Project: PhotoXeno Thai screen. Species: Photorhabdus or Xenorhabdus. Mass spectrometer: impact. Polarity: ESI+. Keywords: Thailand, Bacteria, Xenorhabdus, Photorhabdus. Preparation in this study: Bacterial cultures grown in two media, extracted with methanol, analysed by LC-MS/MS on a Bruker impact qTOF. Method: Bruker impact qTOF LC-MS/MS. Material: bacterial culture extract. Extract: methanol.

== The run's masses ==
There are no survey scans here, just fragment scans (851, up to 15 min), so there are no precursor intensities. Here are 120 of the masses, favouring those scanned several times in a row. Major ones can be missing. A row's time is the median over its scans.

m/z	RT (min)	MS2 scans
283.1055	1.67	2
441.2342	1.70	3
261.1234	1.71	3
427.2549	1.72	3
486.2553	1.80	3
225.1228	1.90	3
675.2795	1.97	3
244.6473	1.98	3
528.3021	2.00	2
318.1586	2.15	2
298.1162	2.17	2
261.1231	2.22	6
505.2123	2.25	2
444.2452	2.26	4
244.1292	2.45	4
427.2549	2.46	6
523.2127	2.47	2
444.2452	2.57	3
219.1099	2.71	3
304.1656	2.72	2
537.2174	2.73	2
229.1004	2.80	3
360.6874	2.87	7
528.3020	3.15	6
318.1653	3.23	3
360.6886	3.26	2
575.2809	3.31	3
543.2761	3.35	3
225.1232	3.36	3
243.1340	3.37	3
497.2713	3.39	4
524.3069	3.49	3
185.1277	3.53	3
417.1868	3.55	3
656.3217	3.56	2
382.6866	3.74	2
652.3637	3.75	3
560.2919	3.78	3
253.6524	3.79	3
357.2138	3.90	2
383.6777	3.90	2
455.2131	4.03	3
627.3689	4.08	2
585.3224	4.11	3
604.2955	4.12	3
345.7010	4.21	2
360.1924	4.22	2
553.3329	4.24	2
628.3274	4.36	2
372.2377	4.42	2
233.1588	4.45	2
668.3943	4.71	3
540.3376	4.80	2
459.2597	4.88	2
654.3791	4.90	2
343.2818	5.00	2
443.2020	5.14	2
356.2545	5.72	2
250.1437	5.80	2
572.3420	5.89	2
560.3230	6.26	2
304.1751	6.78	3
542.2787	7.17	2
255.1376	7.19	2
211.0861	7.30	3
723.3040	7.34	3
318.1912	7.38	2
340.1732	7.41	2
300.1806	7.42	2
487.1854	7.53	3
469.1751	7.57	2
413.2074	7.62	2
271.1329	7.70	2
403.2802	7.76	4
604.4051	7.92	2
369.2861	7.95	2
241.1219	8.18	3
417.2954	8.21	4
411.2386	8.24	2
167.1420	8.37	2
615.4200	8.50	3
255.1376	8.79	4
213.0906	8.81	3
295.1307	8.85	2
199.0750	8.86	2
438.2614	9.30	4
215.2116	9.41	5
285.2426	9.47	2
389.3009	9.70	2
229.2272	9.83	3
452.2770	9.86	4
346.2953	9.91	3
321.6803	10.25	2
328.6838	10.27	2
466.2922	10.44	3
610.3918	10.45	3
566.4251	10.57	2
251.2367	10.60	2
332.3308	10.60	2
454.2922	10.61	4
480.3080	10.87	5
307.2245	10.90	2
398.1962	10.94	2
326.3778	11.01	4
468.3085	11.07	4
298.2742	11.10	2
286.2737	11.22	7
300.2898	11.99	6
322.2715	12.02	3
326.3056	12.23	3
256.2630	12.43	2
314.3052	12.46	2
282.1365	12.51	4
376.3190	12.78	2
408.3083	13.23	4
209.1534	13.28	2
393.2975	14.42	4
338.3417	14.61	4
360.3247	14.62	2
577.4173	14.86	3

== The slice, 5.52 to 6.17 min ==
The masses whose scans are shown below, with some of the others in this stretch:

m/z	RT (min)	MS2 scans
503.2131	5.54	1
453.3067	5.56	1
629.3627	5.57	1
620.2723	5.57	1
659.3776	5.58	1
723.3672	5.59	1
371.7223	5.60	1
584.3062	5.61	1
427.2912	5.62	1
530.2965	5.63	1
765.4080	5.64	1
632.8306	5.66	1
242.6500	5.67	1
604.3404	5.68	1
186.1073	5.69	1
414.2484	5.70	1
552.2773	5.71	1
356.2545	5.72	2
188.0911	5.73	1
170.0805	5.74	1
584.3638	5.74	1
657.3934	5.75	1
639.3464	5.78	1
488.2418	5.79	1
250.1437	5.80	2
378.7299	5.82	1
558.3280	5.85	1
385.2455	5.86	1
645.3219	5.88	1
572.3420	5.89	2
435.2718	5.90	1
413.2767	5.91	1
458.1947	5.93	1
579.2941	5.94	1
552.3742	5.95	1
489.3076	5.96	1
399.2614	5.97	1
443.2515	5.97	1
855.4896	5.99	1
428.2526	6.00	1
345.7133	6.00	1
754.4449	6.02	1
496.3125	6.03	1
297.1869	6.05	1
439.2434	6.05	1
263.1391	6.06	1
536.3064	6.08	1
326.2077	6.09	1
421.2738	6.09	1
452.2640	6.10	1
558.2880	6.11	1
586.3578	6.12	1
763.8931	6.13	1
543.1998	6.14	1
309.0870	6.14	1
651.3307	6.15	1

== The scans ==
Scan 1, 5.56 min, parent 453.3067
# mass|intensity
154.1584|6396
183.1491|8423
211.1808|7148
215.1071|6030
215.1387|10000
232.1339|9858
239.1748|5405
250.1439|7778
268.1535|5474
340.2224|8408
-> Best ion formula, uncertain: C23H41N4O5+. This scan alone may not settle the call.
Peaks: 154.1584 C10H20N+; 183.1491 C10H19N2O+; 211.1808 C12H23N2O+; 215.1071 C14H15O2+; 215.1387 C10H19N2O3+; 232.1339 C14H18NO2+; 250.1439 C14H20NO3+; 268.1535 C14H22NO4+

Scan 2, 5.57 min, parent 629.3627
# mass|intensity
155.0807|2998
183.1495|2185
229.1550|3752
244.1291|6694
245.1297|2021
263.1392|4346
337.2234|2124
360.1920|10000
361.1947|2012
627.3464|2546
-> Ion C32H49N6O7+, likely [M+H]+ of C32H48N6O7; structure open.
Peaks: 155.0807 C7H11N2O2+; 183.1495 C10H19N2O+

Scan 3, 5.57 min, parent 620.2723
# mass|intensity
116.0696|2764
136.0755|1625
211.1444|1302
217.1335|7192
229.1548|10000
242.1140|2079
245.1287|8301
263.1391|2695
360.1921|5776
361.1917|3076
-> Ion C29H42N5O8S+, likely [M+H]+ of C29H41N5O8S; structure open. Likely class: Polypeptides.
Peaks: 116.0696 C5H10NO2+; 136.0755 C8H10NO+
Structure candidates for C29H41N5O8S [M+H]+, most likely first: CSCCC(NC(=O)C(N)CCC(=O)O)C(=O)N1CCCC1C(=O)NC(Cc1ccccc1)C(=O)N1CCCC1C(=O)O (in silico) 21%; none of these 79%

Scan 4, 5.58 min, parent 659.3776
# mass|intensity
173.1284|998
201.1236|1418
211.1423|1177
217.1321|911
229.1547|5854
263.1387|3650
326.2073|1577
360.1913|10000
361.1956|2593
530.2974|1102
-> Ion C33H51N6O8+, likely [M+H]+ of C33H50N6O8; structure open. Likely class: Polypeptides.
Peaks: 173.1284 C8H17N2O2+; 211.1423 C11H19N2O2+; 217.1321 C13H17N2O+

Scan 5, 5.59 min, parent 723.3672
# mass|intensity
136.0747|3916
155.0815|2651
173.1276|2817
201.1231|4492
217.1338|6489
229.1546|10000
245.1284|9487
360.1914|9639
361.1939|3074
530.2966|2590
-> Ion C37H51N6O9+, likely [M+H]+ of C37H50N6O9; structure open.
Peaks: 136.0747 C8H10NO+; 155.0815 C7H11N2O2+; 173.1276 C8H17N2O2+; 201.1231 C9H17N2O3+; 217.1338 C13H17N2O+

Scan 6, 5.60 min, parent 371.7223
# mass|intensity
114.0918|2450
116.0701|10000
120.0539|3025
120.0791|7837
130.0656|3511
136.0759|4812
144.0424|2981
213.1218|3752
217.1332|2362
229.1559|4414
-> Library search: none. Formula: undetermined. By mass alone: 116.0701 C5H10NO2+.

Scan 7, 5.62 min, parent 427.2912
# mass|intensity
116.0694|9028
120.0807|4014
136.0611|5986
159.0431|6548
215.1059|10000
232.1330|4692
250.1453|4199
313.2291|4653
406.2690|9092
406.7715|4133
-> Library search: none. Formula: undetermined. By mass alone: 116.0694 C5H10NO2+.

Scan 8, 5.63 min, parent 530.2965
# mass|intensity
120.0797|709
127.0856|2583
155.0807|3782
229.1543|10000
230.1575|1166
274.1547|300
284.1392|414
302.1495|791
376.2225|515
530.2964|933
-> Ion C27H40N5O6+, likely [M+H]+ of C27H39N5O6; structure open. Likely class: Polypeptides.
Peaks: 127.0856 C6H11N2O+; 155.0807 C7H11N2O2+; 302.1495 C16H20N3O3+; 530.2964 C27H40N5O6+ (precursor)
Structure candidates for C27H39N5O6 [M+H]+, most likely first: CCC(C)C(NC(=O)C1CCCN1C(=O)C(Cc1ccccc1)NC(=O)C1CCCN1C(=O)CN)C(=O)O 49%; CC(C)CC(NC(=O)C1CCCN1C(=O)C(Cc1ccccc1)NC(=O)C1CCCN1C(=O)CN)C(=O)O 21%; none of these 30%

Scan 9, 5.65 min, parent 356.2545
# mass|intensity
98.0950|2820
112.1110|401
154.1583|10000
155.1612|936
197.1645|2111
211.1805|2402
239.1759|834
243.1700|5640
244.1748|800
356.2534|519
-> Ion C18H34N3O4+, likely [M+H]+ of C18H33N3O4; structure open. Likely class: Carboxylic acids and derivatives.
Peaks: 98.0950 C6H12N+; 112.1110 C7H14N+; 154.1583 C10H20N+; 197.1645 C11H21N2O+; 211.1805 C12H23N2O+; 239.1759 C13H23N2O2+; 356.2534 C18H34N3O4+ (precursor)

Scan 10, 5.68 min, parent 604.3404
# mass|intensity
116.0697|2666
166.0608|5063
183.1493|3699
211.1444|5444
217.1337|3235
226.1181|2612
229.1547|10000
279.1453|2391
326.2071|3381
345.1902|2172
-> Ion C29H46N7O7+, likely [M+H]+ of C29H45N7O7; structure open. Likely class: Polypeptides.
Peaks: 116.0697 C5H10NO2+; 166.0608 C7H8N3O2+; 183.1493 C10H19N2O+; 217.1337 C13H17N2O+; 226.1181 C10H16N3O3+

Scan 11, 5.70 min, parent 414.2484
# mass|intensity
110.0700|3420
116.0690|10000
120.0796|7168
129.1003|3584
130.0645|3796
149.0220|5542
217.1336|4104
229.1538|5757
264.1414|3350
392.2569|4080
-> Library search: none. Formula: undetermined. By mass alone: 116.0690 C5H10NO2+.

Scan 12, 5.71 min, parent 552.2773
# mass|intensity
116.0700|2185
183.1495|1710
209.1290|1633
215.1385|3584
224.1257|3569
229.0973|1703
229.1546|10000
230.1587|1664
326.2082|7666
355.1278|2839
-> Elutes with scan 8, and the two masses fit one molecule, C27H39N5O6, as [M+H]+ there and [M+Na]+ here. So this ion is probably C27H39N5NaO6+.
Peaks: 116.0700 C5H10NO2+; 183.1495 C10H19N2O+

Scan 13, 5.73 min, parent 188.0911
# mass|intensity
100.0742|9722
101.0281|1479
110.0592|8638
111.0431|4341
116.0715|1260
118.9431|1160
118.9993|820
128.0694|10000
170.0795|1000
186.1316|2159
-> Ion formula C8H14NO4+; adduct and structure open.
Peaks: 100.0742 C5H10NO+ (loss of C3H4O3); 110.0592 C6H8NO+ (loss of C2H6O3); 111.0431 C6H7O2+ (loss of C2H7NO2); 116.0715 C5H10NO2+ (loss of C3H4O2); 128.0694 C6H10NO2+ (loss of C2H4O2); 170.0795 C8H12NO3+ (loss of H2O)

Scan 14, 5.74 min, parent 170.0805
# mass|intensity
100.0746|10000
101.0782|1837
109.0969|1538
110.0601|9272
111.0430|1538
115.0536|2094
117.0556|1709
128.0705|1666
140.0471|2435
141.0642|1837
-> Ion C8H12NO3+, likely [M+H]+ of C8H11NO3; structure open.
Peaks: 100.0746 C5H10NO+ (loss of C3H2O2); 110.0601 C6H8NO+ (loss of C2H4O2); 111.0430 C6H7O2+ (loss of C2H5NO); 128.0705 C6H10NO2+ (loss of C2H2O)
Structure candidates for C8H11NO3 [M+H]+, most likely first: 3-(3,5-dimethyl-1,2-oxazol-4-yl)propanoic acid, Cc1noc(C)c1CCC(=O)O 14%; none of these 86%

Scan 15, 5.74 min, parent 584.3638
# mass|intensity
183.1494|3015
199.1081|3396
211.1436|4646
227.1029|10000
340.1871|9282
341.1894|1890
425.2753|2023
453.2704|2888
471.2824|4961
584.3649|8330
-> Best ion formula, uncertain: C28H50N5O8+.
Peaks: 183.1494 C10H19N2O+; 211.1436 C11H19N2O2+; 340.1871 C16H26N3O5+; 584.3649 C28H50N5O8+ (precursor)
Structure candidates for C28H49N5O8 [M+H]+, most likely first: CCC(C)C(NC(=O)C(CCC(=O)O)NC(=O)C1CCCN1C(=O)C(N)CC(C)C)C(=O)NC(CC(C)C)C(=O)O (in silico) 10%; none of these 90%

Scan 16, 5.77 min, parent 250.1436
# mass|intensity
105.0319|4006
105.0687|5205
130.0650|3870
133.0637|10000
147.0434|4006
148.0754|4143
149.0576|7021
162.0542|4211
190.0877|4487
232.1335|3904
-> Ion formula C14H20NO3+; adduct and structure open.
Peaks: 105.0319 C7H5O+; 105.0687 C8H9+; 130.0650 C9H8N+; 133.0637 C9H9O+; 147.0434 C9H7O2+; 148.0754 C9H10NO+; 149.0576 C9H9O2+; 162.0542 C9H8NO2+ (loss of C5H12O); 232.1335 C14H18NO2+ (loss of H2O)

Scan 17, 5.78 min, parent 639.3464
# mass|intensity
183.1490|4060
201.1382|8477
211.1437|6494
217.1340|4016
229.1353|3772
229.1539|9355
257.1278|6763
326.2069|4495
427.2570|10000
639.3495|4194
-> Ion C33H47N6O7+, likely [M+H]+ of C33H46N6O7; structure open. This scan alone may not settle the call.
Peaks: 183.1490 C10H19N2O+; 201.1382 C13H17N2+; 211.1437 C11H19N2O2+; 217.1340 C13H17N2O+; 229.1539 C11H21N2O3+; 639.3495 C33H47N6O7+ (precursor)

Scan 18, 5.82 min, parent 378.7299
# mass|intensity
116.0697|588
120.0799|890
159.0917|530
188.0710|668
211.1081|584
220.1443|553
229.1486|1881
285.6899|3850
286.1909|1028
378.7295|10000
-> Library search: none. Formula: undetermined. By mass alone: 116.0697 C5H10NO2+.

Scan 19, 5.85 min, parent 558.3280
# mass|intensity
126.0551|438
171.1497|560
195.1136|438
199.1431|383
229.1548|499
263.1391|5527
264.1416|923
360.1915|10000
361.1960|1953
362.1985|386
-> [M+H]+ of C29H43N5O6; a weak lead is CC(C)C(N)C(=O)NC(C(=O)N1CCCC1C(=O)N1CCCC1C(=O)NC(Cc1ccccc1)C(=O)O)C(C)C or something close to it. Likely class: Polypeptides.
Peaks: 126.0551 C6H8NO2+; 171.1497 C9H19N2O+; 360.1915 C19H26N3O4+
Structure candidates for C29H43N5O6 [M+H]+, most likely first: CC(C)C(N)C(=O)NC(C(=O)N1CCCC1C(=O)N1CCCC1C(=O)NC(Cc1ccccc1)C(=O)O)C(C)C 46%; none of these 54%

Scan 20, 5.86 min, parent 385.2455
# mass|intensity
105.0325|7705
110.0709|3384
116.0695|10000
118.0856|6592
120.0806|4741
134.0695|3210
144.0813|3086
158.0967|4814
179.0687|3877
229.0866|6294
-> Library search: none. Candidate ion formulas, none certain: C23H33N2O3+ 0.30. By mass alone: 118.0856 C5H12NO2+, 116.0695 C5H10NO2+.

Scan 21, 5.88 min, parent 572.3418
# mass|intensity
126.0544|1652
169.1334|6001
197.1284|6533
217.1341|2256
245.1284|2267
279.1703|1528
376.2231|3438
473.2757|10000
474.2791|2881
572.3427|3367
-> [M+H]+ of C30H45N5O6; a weak lead is CC(C)CC(NC(=O)C(Cc1ccccc1)NC(=O)C1CCCN1C(=O)C1CCCN1C(=O)C(N)C(C)C)C(=O)O or something close to it. Likely class: Polypeptides.
Peaks: 126.0544 C6H8NO2+; 169.1334 C9H17N2O+; 197.1284 C10H17N2O2+; 217.1341 C13H17N2O+; 473.2757 C25H37N4O5+ (loss of C5H9NO); 572.3427 C30H46N5O6+ (precursor)

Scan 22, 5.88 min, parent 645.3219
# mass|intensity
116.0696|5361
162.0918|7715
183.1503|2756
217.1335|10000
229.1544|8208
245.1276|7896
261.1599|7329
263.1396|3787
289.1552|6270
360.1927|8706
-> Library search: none. Formula: undetermined. By mass alone: 116.0696 C5H10NO2+.

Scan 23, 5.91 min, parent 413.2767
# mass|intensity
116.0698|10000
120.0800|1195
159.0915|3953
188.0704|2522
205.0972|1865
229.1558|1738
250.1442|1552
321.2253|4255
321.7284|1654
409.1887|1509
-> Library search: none. Candidate ion formulas, none certain: C25H37N2O3+ 0.14. By mass alone: 116.0698 C5H10NO2+.

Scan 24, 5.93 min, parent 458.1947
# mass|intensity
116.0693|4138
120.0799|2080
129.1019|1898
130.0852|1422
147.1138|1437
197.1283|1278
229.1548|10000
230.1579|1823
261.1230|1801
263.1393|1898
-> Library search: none. Formula: undetermined. By mass alone: 116.0693 C5H10NO2+.

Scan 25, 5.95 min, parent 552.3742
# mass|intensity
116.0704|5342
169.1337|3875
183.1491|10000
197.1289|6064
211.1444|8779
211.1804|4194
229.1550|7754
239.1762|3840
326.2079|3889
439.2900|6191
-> Ion C28H50N5O6+, likely [M+H]+ of C28H49N5O6; structure open.
Peaks: 116.0704 C5H10NO2+; 169.1337 C9H17N2O+; 183.1491 C10H19N2O+; 211.1804 C12H23N2O+; 326.2079 C16H28N3O4+
Structure candidates for C28H49N5O6 [M+H]+, most likely first: CCC(C)C(N)C(=O)N1CCCC1C(=O)NC(C(=O)N1CCCC1C(=O)NC(C(=O)O)C(C)CC)C(C)CC (in silico) 9%; CC(C)CC(N)C(=O)N1CCCC1C(=O)N1CCCC1C(=O)NC(CC(C)C)C(=O)NC(CC(C)C)C(=O)O 4%; none of these 87%

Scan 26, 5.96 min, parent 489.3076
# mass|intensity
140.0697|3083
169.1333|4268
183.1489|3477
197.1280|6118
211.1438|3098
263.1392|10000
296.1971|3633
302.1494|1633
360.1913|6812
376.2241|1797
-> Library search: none. Candidate ion formulas, none certain: C31H41N2O3+ 0.15.

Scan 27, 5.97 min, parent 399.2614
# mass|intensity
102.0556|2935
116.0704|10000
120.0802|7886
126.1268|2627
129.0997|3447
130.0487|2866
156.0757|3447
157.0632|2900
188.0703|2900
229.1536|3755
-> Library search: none. Candidate ion formulas, none certain: C24H35N2O3+ 0.31. By mass alone: 126.1268 C8H16N+, 116.0704 C5H10NO2+, 102.0556 C4H8NO2+.

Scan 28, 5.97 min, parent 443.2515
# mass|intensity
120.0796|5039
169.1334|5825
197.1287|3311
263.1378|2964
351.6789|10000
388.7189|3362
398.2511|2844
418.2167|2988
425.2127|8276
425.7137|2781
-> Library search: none. Formula: undetermined.

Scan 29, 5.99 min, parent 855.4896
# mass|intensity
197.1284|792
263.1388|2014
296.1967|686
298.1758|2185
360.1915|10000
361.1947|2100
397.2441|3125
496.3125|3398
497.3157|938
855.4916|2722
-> [M+H]+ of C43H66N8O10; a weak lead is CC(C)C(NC(=O)C(NC(=O)C1CCCN1C(=O)C(N)C(C)O)C(C)C)C(=O)NC(C(=O)N1CCCC1C(=O)N1CCCC1C(=O)NC(Cc1ccccc1)C(=O)O)C(C)C or something close to it. Likely class: Polypeptides.
Peaks: 197.1284 C10H17N2O2+; 855.4916 C43H67N8O10+ (precursor)

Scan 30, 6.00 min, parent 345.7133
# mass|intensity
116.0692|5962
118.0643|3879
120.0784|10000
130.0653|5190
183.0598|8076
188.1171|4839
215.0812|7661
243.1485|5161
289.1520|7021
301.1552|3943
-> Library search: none. Formula: undetermined. By mass alone: 116.0692 C5H10NO2+.

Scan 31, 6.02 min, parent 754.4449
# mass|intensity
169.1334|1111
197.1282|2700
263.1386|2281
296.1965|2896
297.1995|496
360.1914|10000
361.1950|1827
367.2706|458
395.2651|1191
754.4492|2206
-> Ion C39H60N7O8+, likely [M+H]+ of C39H59N7O8; structure open. Likely class: Polypeptides.
Peaks: 169.1334 C9H17N2O+; 197.1282 C10H17N2O2+; 754.4492 C39H60N7O8+ (precursor)
Structure candidates for C39H59N7O8 [M+H]+, most likely first: CC(C)C(N)C(=O)N1CCCC1C(=O)NC(C(=O)NC(C(=O)N1CCCC1C(=O)N1CCCC1C(=O)NC(Cc1ccccc1)C(=O)O)C(C)C)C(C)C (in silico) 12%; none of these 88%

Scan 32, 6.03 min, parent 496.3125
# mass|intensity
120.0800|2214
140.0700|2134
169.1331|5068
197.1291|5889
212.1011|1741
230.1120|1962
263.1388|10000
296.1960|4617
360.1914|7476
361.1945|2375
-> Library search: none. Formula: undetermined.

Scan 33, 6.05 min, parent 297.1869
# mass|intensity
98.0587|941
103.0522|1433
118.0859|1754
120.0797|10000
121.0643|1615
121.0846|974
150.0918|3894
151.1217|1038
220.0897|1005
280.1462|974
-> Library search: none. Formula: undetermined. By mass alone: 118.0859 C5H12NO2+.

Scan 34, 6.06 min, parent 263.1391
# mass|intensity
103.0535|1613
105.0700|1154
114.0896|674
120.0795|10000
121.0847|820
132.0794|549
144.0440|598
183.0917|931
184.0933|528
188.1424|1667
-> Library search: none. Candidate ion formulas, none certain: C14H19N2O3+ 0.18.

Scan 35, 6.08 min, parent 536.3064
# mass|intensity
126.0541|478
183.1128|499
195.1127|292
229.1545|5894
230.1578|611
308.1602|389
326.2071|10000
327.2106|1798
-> Ion C26H42N5O7+, likely [M+H]+ of C26H41N5O7; structure open. Likely class: Polypeptides.
Peaks: 126.0541 C6H8NO2+; 183.1128 C9H15N2O2+
Structure candidates for C26H41N5O7 [M+H]+, most likely first: CCC(C)C(NC(=O)C1CCCN1C(=O)C1CCCN1C(=O)C(NC(=O)C1CCC(=O)N1)C(C)C)C(=O)O (in silico) 10%; CC(C)CC(NC(=O)C1CCCN1C(=O)C1CCCN1C(=O)C(NC(=O)C1CCC(=O)N1)C(C)C)C(=O)O (in silico) 6%; none of these 84%

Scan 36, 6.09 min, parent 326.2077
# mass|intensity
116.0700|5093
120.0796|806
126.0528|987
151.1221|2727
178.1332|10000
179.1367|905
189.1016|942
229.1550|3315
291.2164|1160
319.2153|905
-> Ion C16H28N3O4+, likely [M+H]+ of C16H27N3O4; structure open. This scan alone may not settle the call.
Peaks: 116.0700 C5H10NO2+; 126.0528 C6H8NO2+; 151.1221 C9H15N2+; 178.1332 C10H16N3+

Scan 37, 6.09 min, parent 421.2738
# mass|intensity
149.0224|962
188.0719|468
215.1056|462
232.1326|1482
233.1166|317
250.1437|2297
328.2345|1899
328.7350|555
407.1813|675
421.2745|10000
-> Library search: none. Formula: undetermined.

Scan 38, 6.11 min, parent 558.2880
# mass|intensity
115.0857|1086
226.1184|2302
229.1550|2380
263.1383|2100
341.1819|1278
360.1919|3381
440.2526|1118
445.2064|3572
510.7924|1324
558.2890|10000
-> Comes out with scan 35, and the two masses fit one molecule, C26H41N5O7, as [M+H]+ there and [M+Na]+ here. The ion is then C26H41N5NaO7+.
Peaks: 115.0857 C5H11N2O+; 558.2890 C26H41N5NaO7+ (precursor)

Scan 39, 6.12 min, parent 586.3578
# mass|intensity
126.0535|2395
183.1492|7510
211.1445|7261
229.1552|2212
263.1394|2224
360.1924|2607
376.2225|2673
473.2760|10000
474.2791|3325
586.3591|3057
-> Ion C31H48N5O6+, likely [M+H]+ of C31H47N5O6; structure open. Likely class: Polypeptides.
Peaks: 126.0535 C6H8NO2+; 183.1492 C10H19N2O+; 360.1924 C19H26N3O4+; 586.3591 C31H48N5O6+ (precursor)

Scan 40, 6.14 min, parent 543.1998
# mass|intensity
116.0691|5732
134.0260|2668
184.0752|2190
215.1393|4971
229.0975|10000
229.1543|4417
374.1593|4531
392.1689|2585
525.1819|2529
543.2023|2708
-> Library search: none. Formula: undetermined. By mass alone: 116.0691 C5H10NO2+.

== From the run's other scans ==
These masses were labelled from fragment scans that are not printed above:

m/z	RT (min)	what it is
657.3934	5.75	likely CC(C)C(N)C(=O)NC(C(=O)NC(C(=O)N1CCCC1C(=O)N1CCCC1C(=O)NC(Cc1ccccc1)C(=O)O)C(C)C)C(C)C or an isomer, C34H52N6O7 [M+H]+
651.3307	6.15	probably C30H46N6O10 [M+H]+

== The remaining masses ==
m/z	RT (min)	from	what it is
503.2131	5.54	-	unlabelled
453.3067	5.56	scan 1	tentatively C23H41N4O5+
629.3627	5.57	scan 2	probably C32H48N6O7 [M+H]+
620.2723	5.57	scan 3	probably C29H41N5O8S [M+H]+
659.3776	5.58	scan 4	probably C33H50N6O8 [M+H]+
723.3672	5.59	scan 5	probably C37H50N6O9 [M+H]+
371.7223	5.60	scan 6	unlabelled
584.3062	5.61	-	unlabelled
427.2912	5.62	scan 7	unlabelled
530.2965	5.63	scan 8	probably C27H39N5O6 [M+H]+
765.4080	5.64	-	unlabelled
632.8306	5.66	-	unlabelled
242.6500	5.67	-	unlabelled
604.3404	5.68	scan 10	probably C29H45N7O7 [M+H]+
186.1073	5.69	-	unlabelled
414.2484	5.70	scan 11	unlabelled
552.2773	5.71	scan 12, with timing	probably [M+Na]+ of the molecule that gives 530.2965 (C27H39N5O6)
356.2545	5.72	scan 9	probably C18H33N3O4 [M+H]+
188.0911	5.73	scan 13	C8H14NO4+
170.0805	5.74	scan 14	probably C8H11NO3 [M+H]+
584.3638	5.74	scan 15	tentatively C28H50N5O8+
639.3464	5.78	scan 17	probably C33H46N6O7 [M+H]+
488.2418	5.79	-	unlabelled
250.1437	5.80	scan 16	C14H20NO3+
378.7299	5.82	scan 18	unlabelled
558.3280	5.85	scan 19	tentatively CC(C)C(N)C(=O)NC(C(=O)N1CCCC1C(=O)N1CCCC1C(=O)NC(Cc1ccccc1)C(=O)O)C(C)C or an isomer, C29H43N5O6 [M+H]+
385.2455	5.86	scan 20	unlabelled
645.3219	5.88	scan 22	unlabelled
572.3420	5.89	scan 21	tentatively CC(C)CC(NC(=O)C(Cc1ccccc1)NC(=O)C1CCCN1C(=O)C1CCCN1C(=O)C(N)C(C)C)C(=O)O or an isomer, C30H45N5O6 [M+H]+
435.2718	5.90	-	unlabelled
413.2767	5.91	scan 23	unlabelled
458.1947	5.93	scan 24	unlabelled
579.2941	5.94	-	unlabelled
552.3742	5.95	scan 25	probably C28H49N5O6 [M+H]+
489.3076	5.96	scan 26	unlabelled
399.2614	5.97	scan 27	unlabelled
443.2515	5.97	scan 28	unlabelled
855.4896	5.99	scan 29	tentatively CC(C)C(NC(=O)C(NC(=O)C1CCCN1C(=O)C(N)C(C)O)C(C)C)C(=O)NC(C(=O)N1CCCC1C(=O)N1CCCC1C(=O)NC(Cc1ccccc1)C(=O)O)C(C)C or an isomer, C43H66N8O10 [M+H]+
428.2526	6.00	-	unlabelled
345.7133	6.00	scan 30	unlabelled
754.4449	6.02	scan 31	probably C39H59N7O8 [M+H]+
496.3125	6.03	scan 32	unlabelled
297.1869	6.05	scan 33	unlabelled
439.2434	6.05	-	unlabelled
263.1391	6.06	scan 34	unlabelled
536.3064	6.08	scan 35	probably C26H41N5O7 [M+H]+
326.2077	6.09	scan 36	probably C16H27N3O4 [M+H]+
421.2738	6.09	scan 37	unlabelled
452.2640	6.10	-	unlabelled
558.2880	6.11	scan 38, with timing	probably [M+Na]+ of the molecule that gives 536.3064 (C26H41N5O7)
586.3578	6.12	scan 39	probably C31H47N5O6 [M+H]+
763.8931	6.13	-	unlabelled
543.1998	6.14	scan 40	unlabelled
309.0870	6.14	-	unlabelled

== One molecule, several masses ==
- At 5.63 min, 2 masses probably come from one molecule, C27H39N5O6: 530.2965 [M+H]+ and 552.2773 [M+Na]+.
- At 6.08 min, 2 masses probably come from one molecule, C26H41N5O7: 536.3064 [M+H]+ and 558.2880 [M+Na]+.